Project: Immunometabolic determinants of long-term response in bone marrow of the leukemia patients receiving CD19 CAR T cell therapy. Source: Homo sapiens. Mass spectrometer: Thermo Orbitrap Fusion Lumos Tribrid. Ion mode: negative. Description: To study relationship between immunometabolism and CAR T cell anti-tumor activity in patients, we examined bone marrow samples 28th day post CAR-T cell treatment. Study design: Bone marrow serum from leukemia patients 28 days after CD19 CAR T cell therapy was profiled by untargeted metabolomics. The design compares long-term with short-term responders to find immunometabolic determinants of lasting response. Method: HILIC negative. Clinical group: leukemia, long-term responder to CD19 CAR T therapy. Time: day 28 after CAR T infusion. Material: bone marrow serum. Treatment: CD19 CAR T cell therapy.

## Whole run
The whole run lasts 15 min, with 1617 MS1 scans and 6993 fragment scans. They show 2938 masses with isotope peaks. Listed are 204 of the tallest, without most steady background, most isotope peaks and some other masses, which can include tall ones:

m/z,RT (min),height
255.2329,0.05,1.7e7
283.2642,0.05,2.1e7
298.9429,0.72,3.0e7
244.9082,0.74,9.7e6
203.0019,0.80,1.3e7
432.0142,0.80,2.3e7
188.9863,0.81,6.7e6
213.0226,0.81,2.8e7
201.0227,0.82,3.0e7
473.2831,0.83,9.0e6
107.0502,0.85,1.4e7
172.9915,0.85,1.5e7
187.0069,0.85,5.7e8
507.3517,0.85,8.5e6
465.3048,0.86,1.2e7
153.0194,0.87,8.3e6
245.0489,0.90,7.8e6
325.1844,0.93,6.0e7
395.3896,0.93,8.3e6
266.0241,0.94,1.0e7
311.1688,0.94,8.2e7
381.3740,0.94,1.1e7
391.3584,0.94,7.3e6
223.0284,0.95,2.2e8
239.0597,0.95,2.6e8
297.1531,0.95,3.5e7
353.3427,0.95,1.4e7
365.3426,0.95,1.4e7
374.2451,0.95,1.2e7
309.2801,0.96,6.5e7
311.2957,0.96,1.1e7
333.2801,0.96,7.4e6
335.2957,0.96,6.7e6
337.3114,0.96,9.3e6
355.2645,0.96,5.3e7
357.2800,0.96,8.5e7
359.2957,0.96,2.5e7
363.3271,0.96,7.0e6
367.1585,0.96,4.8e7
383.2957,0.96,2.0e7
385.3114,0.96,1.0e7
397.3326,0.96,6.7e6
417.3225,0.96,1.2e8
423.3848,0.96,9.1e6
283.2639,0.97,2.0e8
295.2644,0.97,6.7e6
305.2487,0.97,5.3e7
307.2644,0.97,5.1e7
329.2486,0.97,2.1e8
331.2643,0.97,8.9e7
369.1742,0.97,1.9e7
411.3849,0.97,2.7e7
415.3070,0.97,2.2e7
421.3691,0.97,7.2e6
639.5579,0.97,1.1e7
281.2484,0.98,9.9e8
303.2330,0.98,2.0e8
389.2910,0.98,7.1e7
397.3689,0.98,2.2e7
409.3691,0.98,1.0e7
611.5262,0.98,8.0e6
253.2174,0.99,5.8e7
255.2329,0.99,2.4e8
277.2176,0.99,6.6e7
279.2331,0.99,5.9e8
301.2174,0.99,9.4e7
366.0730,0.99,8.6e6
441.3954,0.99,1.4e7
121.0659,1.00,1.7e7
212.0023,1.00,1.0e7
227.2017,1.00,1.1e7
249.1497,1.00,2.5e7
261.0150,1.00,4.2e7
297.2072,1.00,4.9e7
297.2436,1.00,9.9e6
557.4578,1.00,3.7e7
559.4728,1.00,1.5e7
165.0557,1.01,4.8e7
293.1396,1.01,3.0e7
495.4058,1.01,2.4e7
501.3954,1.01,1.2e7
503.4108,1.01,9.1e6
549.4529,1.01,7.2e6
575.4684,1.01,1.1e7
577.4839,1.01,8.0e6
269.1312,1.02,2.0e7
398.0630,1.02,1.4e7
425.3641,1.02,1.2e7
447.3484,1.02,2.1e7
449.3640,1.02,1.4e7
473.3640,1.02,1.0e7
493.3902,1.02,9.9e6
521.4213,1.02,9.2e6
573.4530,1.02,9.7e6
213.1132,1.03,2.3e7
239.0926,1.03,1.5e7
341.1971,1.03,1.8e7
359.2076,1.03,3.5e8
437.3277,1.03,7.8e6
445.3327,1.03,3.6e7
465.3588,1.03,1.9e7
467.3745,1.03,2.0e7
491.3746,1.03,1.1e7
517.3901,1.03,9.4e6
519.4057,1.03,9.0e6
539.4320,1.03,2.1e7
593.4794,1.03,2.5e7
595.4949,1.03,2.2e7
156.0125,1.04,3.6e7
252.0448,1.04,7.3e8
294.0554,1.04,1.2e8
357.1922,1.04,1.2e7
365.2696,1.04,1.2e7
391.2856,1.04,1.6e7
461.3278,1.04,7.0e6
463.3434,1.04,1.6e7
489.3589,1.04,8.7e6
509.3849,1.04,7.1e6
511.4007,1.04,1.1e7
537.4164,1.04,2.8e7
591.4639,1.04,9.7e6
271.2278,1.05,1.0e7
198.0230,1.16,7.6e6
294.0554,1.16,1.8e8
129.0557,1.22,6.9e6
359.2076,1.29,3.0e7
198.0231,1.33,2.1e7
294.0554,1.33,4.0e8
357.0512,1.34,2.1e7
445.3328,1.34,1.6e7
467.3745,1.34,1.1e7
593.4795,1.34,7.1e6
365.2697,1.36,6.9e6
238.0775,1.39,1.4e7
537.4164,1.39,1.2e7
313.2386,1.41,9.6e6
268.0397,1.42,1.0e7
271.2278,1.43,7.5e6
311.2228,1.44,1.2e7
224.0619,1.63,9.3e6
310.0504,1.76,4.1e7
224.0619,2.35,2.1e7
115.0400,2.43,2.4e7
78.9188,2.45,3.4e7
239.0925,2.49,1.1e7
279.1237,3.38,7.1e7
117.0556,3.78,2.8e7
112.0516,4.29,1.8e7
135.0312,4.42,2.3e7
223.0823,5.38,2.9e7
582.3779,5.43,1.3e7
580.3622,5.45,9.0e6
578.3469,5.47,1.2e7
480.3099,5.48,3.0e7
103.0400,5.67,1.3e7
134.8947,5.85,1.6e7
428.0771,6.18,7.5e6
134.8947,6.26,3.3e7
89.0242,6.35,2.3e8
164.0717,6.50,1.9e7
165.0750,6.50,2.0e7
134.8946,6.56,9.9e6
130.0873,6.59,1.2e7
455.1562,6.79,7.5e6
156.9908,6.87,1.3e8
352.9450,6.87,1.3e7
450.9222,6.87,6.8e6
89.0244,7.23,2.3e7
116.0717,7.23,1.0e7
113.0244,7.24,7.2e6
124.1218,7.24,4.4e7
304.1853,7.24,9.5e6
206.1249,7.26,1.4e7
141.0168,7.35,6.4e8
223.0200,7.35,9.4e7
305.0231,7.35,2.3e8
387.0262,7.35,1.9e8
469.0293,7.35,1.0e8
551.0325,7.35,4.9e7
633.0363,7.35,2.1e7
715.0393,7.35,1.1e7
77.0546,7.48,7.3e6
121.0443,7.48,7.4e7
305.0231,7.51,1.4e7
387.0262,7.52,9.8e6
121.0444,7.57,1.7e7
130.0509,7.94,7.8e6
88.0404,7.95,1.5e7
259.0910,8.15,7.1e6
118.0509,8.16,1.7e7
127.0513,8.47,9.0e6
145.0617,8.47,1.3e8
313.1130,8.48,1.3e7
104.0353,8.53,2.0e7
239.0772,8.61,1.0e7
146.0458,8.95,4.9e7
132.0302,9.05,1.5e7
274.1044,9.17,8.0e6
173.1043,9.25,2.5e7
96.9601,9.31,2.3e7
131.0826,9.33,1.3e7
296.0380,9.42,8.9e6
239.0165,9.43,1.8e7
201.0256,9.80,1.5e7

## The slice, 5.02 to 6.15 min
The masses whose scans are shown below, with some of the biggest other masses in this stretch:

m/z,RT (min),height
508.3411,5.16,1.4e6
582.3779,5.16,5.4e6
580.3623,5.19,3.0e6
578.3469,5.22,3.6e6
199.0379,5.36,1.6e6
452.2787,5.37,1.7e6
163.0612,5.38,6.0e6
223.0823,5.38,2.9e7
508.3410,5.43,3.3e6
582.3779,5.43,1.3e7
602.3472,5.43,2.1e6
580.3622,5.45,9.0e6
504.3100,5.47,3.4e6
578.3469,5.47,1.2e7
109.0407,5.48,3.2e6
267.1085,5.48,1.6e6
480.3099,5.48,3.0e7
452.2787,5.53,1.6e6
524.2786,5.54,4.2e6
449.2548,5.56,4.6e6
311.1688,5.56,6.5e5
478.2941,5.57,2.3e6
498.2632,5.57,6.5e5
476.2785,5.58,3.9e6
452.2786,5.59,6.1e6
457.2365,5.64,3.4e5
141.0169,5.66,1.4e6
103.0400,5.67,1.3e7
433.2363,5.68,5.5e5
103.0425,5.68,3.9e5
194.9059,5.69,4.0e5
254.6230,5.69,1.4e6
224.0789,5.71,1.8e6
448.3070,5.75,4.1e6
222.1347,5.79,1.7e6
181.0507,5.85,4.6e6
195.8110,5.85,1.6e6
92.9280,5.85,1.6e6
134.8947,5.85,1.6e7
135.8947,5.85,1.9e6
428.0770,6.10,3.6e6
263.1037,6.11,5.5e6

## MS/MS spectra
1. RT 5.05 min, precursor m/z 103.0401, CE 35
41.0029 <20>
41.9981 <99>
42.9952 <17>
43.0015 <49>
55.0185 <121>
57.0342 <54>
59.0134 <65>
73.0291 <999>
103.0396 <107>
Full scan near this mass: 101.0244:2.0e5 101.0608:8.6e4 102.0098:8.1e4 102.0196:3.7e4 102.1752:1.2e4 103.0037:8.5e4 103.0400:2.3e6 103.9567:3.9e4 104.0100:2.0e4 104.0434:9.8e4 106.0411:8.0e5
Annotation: Composition C4H7O3-; not identified further. Confidence 1.00.
Peak assignments:
55.0185 C3H3O- (CH4O2 lost)
57.0342 C3H5O- (CH2O2 lost)
59.0134 C2H3O2- (C2H4O lost)
73.0291 C3H5O2- (CH2O lost)
103.0396 C4H7O3- (precursor)

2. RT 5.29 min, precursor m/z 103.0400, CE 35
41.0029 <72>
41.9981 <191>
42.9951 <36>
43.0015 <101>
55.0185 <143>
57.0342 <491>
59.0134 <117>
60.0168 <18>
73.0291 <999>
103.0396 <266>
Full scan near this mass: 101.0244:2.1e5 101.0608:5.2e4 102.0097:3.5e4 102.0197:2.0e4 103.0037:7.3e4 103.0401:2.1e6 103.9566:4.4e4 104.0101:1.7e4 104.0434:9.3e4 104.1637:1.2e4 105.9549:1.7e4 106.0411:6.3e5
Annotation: Composition C4H7O3-; not identified further. Confidence 1.00.
Peak assignments:
41.0029 C2HO- (C2H6O2 lost)
55.0185 C3H3O- (CH4O2 lost)
57.0342 C3H5O- (CH2O2 lost)
59.0134 C2H3O2- (C2H4O lost)
73.0291 C3H5O2- (CH2O lost)
103.0396 C4H7O3- (precursor)

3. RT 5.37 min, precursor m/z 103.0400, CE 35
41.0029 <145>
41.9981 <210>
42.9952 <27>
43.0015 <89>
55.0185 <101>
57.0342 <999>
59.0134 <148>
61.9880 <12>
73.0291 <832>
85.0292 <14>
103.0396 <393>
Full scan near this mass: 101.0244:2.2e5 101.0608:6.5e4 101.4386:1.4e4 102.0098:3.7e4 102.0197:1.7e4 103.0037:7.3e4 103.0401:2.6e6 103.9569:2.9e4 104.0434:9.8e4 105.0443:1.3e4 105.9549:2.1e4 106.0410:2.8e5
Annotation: Composition C4H7O3-; not identified further. Confidence 1.00.
Peak assignments:
41.0029 C2HO- (C2H6O2 lost)
55.0185 C3H3O- (CH4O2 lost)
57.0342 C3H5O- (CH2O2 lost)
59.0134 C2H3O2- (C2H4O lost)
73.0291 C3H5O2- (CH2O lost)
103.0396 C4H7O3- (precursor)

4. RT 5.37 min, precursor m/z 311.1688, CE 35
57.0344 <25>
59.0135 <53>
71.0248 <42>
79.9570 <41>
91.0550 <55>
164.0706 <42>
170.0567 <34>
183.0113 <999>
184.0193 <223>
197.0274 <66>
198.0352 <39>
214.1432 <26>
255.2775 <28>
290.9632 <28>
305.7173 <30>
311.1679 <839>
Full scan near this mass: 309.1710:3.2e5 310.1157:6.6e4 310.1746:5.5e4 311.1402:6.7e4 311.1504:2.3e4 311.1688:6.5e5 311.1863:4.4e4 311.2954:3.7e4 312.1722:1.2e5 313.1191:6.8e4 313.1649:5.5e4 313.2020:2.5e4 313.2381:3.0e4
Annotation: Likely formula C17H28O3S ([M-H]-, ion C17H27O3S-). Confidence 0.97. Class: Benzene and substituted derivatives.
Possible structures for C17H28O3S [M-H]- (probability):
4-undecan-3-ylbenzenesulfonic acid, CCCCCCCCC(CC)c1ccc(S(=O)(=O)O)cc1 (0.13)
4-undecan-6-ylbenzenesulfonic acid, CCCCCC(CCCCC)c1ccc(S(=O)(=O)O)cc1 (0.11)
C11-LAS, CCCCCCC(CCCC)c1ccc(S(=O)(=O)O)cc1 (0.07)
4-undecan-2-ylbenzenesulfonic acid, CCCCCCCCCC(C)c1ccc(S(=O)(=O)O)cc1 (0.07)
other (0.62)
Peak assignments:
59.0135 C2H3O2-
91.0550 C7H7-
183.0113 C8H7O3S-
184.0193 C8H8O3S-•
197.0274 C9H9O3S-
311.1679 C17H27O3S- (precursor)

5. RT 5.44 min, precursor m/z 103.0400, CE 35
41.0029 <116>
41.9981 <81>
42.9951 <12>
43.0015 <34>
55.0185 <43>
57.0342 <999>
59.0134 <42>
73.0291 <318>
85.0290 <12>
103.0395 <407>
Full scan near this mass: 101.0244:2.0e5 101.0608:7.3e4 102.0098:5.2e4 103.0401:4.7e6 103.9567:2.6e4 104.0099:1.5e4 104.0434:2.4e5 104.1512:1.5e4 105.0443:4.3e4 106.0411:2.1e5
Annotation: Composition C4H7O3-; not identified further. Confidence 1.00.
Peak assignments:
41.0029 C2HO- (C2H6O2 lost)
55.0185 C3H3O- (CH4O2 lost)
57.0342 C3H5O- (CH2O2 lost)
59.0134 C2H3O2- (C2H4O lost)
73.0291 C3H5O2- (CH2O lost)
103.0395 C4H7O3- (precursor)

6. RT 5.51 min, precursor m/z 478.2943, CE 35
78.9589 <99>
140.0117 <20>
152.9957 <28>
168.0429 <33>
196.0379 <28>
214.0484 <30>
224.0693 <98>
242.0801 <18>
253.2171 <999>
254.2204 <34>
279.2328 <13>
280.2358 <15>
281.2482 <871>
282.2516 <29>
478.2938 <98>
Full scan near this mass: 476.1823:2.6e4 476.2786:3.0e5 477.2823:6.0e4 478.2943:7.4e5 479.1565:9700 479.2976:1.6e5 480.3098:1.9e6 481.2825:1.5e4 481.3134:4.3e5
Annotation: Fragments are those of a lysophosphatidylethanolamine. Mass fits LPE 18:1, C23H46NO7P, as [M-H]-. The chain is known only by its carbons and double bonds.
Peak assignments:
78.9589 O3P-
253.2171 C16H29O2-
281.2482 C18H33O2-
478.2938 C23H45NO7P- (precursor)

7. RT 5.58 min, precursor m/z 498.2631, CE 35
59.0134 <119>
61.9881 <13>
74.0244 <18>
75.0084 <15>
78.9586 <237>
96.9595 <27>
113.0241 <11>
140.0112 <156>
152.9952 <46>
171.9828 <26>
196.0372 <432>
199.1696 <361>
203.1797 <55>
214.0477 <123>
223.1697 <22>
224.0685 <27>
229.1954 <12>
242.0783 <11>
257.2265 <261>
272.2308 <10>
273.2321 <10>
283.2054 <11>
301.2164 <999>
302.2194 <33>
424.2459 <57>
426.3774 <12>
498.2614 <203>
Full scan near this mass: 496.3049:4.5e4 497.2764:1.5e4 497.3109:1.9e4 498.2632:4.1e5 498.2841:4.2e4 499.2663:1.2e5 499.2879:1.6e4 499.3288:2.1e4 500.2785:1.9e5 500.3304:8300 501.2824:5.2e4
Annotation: [M-H]- of LPE 20:5, C25H42NO7P (rule-based lipid annotation).
Peak assignments:
59.0134 C2H3O2-
78.9586 O3P-
140.0112 C2H7NO4P-
152.9952 C3H6O5P-
196.0372 C5H11NO5P-
199.1696 C12H23O2-
203.1797 C15H23-
214.0477 C5H13NO6P-
257.2265 C19H29-
301.2164 C20H29O2-
498.2614 C25H41NO7P- (precursor)

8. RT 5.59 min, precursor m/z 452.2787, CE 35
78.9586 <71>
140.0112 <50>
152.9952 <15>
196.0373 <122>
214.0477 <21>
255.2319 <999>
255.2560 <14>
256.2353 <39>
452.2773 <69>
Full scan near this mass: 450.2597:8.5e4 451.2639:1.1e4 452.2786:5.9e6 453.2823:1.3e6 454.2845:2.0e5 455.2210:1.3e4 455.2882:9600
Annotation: LPE 16:0, C21H44NO7P, [M-H]-; lysophosphatidylethanolamine by its class-specific fragments. The spectrum gives chain length, not branching or attachment site.
Peak assignments:
78.9586 O3P-
140.0112 C2H7NO4P-
196.0373 C5H11NO5P-
255.2319 C16H31O2-
452.2773 C21H43NO7P- (precursor)

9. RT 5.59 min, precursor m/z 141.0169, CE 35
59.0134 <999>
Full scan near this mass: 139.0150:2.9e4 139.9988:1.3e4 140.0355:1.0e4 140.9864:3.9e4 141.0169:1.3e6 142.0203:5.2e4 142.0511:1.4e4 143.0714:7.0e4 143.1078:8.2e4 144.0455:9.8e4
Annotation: Composition C4H6NaO4-; not identified further. This ion alone may not settle the call. Confidence 0.93.
Peak assignments:
59.0134 C2H3O2- (C2H3NaO2 lost)

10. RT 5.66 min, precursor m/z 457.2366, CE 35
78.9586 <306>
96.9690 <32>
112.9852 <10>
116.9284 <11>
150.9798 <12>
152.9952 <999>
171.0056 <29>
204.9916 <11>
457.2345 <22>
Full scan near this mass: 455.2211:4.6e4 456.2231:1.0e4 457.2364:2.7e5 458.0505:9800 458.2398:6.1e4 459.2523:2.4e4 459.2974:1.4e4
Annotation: Probably LPA 20:4, C23H39O7P, as [M-H]-. Confidence 0.88.
Peak assignments:
78.9586 O3P-
152.9952 C3H6O5P-
457.2345 C23H38O7P- (precursor)

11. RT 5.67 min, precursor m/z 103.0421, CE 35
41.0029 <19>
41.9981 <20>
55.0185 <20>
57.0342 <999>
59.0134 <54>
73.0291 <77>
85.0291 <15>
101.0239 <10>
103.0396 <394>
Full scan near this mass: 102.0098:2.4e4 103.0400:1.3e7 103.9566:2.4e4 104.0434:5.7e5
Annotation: Composition C4H7O3-; not identified further. Confidence 0.92.
Peak assignments:
57.0342 C3H5O- (CH2O2 lost)
59.0134 C2H3O2- (C2H4O lost)
73.0291 C3H5O2- (CH2O lost)
103.0396 C4H7O3- (precursor)

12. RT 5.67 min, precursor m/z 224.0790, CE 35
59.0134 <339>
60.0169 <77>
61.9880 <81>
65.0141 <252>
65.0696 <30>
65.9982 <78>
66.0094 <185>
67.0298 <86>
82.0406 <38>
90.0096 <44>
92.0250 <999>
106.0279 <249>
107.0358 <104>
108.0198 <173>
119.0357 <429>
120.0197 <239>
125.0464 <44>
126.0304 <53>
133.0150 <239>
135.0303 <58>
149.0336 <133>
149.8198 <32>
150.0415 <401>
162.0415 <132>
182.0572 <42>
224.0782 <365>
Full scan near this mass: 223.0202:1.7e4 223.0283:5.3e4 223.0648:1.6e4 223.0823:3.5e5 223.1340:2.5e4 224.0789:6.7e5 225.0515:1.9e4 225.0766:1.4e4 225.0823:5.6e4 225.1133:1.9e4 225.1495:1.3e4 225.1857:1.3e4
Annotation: [M-H]- of Acyclovir (C8H11N5O3); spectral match. Nc1nc2c(ncn2COCCO)c(=O)[nH]1.
Peak assignments:
59.0134 C2H3O2-
65.0141 C3HN2-
65.9982 C3NO-
67.0298 C3H3N2-
82.0406 C3H4N3-
90.0096 C4N3-
92.0250 C4H2N3-
106.0279 C4H2N4-•
107.0358 C4H3N4-
108.0198 C4H2N3O-
119.0357 C5H3N4-
125.0464 C4H5N4O- (C4H5NO2 lost)
126.0304 C4H4N3O2- (C4H6N2O lost)
135.0303 C5H3N4O- (C3H7NO2 lost)
149.0336 C5H3N5O-•
150.0415 C5H4N5O- from *n1cnc2c(=O)[nH]c(N)nc21
162.0415 C6H4N5O- from *Cn1cnc2c(=O)[nH]c(N)nc21
182.0572 C7H8N3O3- (CH2N2 lost)
224.0782 C8H10N5O3- (precursor)

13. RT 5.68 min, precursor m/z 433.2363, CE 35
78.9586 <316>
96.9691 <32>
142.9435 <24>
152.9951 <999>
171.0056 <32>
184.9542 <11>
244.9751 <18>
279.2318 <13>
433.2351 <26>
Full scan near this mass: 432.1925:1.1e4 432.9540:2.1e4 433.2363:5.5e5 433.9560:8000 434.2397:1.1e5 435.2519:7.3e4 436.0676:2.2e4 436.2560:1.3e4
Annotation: Likely formula C21H39O7P ([M-H]-, ion C21H38O7P-). Confidence 1.00.
Peak assignments:
78.9586 O3P-
152.9951 C3H6O5P-
433.2351 C21H38O7P- (precursor)

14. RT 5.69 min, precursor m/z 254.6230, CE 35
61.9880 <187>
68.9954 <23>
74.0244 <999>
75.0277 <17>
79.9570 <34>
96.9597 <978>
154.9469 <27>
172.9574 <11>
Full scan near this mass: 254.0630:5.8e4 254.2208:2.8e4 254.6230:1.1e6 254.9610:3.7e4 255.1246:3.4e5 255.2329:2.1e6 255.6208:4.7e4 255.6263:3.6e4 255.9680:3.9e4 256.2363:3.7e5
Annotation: Likely multiply charged ion. This ion alone may not settle the call. Confidence 0.90. The spectrum may be mixed.

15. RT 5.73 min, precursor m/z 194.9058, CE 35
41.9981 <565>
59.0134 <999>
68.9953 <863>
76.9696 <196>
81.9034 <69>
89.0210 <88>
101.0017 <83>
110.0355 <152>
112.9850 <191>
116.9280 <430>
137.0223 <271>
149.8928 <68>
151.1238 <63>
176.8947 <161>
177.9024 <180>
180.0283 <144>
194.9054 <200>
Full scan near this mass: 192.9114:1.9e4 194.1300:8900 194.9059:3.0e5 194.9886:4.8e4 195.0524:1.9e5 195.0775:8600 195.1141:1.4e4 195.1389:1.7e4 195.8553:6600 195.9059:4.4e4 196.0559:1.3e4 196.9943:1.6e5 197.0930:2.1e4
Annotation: Unknown. The spectrum may be mixed.

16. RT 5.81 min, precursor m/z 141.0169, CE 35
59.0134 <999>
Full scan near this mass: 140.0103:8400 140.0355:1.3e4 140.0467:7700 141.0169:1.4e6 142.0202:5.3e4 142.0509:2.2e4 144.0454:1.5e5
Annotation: Composition C4H6NaO4-; not identified further. This ion alone may not settle the call. Confidence 0.93.
Peak assignments:
59.0134 C2H3O2- (C2H3NaO2 lost)

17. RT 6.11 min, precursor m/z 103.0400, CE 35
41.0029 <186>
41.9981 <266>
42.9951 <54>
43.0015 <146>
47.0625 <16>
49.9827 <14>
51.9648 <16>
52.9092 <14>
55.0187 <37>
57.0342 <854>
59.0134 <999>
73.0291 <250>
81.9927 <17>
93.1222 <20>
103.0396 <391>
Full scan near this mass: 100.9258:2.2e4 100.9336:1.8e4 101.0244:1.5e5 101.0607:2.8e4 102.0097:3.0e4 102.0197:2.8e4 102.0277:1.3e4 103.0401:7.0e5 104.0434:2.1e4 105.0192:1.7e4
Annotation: Composition C4H7O3-; not identified further. Confidence 1.00.
Peak assignments:
41.0029 C2HO- (C2H6O2 lost)
57.0342 C3H5O- (CH2O2 lost)
59.0134 C2H3O2- (C2H4O lost)
73.0291 C3H5O2- (CH2O lost)
103.0396 C4H7O3- (precursor)

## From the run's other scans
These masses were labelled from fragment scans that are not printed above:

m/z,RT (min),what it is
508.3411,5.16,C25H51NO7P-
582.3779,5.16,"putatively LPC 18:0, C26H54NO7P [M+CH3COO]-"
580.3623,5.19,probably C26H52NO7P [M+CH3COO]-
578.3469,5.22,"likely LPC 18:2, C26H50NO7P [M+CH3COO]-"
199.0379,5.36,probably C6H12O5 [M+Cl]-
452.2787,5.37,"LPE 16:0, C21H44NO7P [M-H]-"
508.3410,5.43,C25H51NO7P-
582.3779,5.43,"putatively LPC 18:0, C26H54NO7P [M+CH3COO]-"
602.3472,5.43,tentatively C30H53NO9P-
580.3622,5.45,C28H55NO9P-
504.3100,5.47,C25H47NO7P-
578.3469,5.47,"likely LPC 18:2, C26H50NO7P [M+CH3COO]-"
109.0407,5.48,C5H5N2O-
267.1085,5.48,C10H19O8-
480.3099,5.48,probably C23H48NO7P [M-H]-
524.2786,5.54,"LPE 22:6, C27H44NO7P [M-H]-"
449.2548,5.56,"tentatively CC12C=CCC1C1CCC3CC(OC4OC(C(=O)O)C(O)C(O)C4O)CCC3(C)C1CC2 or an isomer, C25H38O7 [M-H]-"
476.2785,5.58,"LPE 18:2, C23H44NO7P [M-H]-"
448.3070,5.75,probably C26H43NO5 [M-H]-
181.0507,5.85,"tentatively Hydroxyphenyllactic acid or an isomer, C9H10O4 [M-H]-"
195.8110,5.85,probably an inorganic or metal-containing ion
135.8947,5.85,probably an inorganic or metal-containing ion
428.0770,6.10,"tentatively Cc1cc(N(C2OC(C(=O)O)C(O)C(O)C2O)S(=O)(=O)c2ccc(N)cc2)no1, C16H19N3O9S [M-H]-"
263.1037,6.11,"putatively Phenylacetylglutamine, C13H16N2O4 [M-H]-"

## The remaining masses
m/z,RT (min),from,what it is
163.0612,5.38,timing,probably [M-H]- of the molecule that gives 199.0379 (C6H12O5)
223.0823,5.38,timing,probably [M+CH3COO]- of the molecule that gives 199.0379 (C6H12O5)
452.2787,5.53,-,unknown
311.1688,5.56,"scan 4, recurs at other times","probably C17H28O3S [M-H]- (perhaps background, or a peak's tail)"
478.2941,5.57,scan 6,"LPE 18:1, C23H46NO7P [M-H]-"
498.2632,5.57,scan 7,"LPE 20:5, C25H42NO7P [M-H]-"
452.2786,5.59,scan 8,"LPE 16:0, C21H44NO7P [M-H]-"
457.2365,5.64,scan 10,"likely LPA 20:4, C23H39O7P [M-H]-"
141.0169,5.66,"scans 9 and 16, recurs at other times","probably C4H6NaO4- (perhaps background, or a peak's tail)"
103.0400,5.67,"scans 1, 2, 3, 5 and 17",C4H7O3-
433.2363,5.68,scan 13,probably C21H39O7P [M-H]-
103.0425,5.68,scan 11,C4H7O3-
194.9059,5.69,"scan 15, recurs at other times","unknown (perhaps background, or a peak's tail)"
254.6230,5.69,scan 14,probably a multiply charged ion
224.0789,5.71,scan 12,"putatively Acyclovir, C8H11N5O3 [M-H]-"
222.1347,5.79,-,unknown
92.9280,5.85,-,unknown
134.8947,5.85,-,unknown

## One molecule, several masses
- At 5.36 min, 3 masses probably come from one molecule, C6H12O5: 199.0379 [M+Cl]-, 163.0612 [M-H]- and 223.0823 [M+CH3COO]-.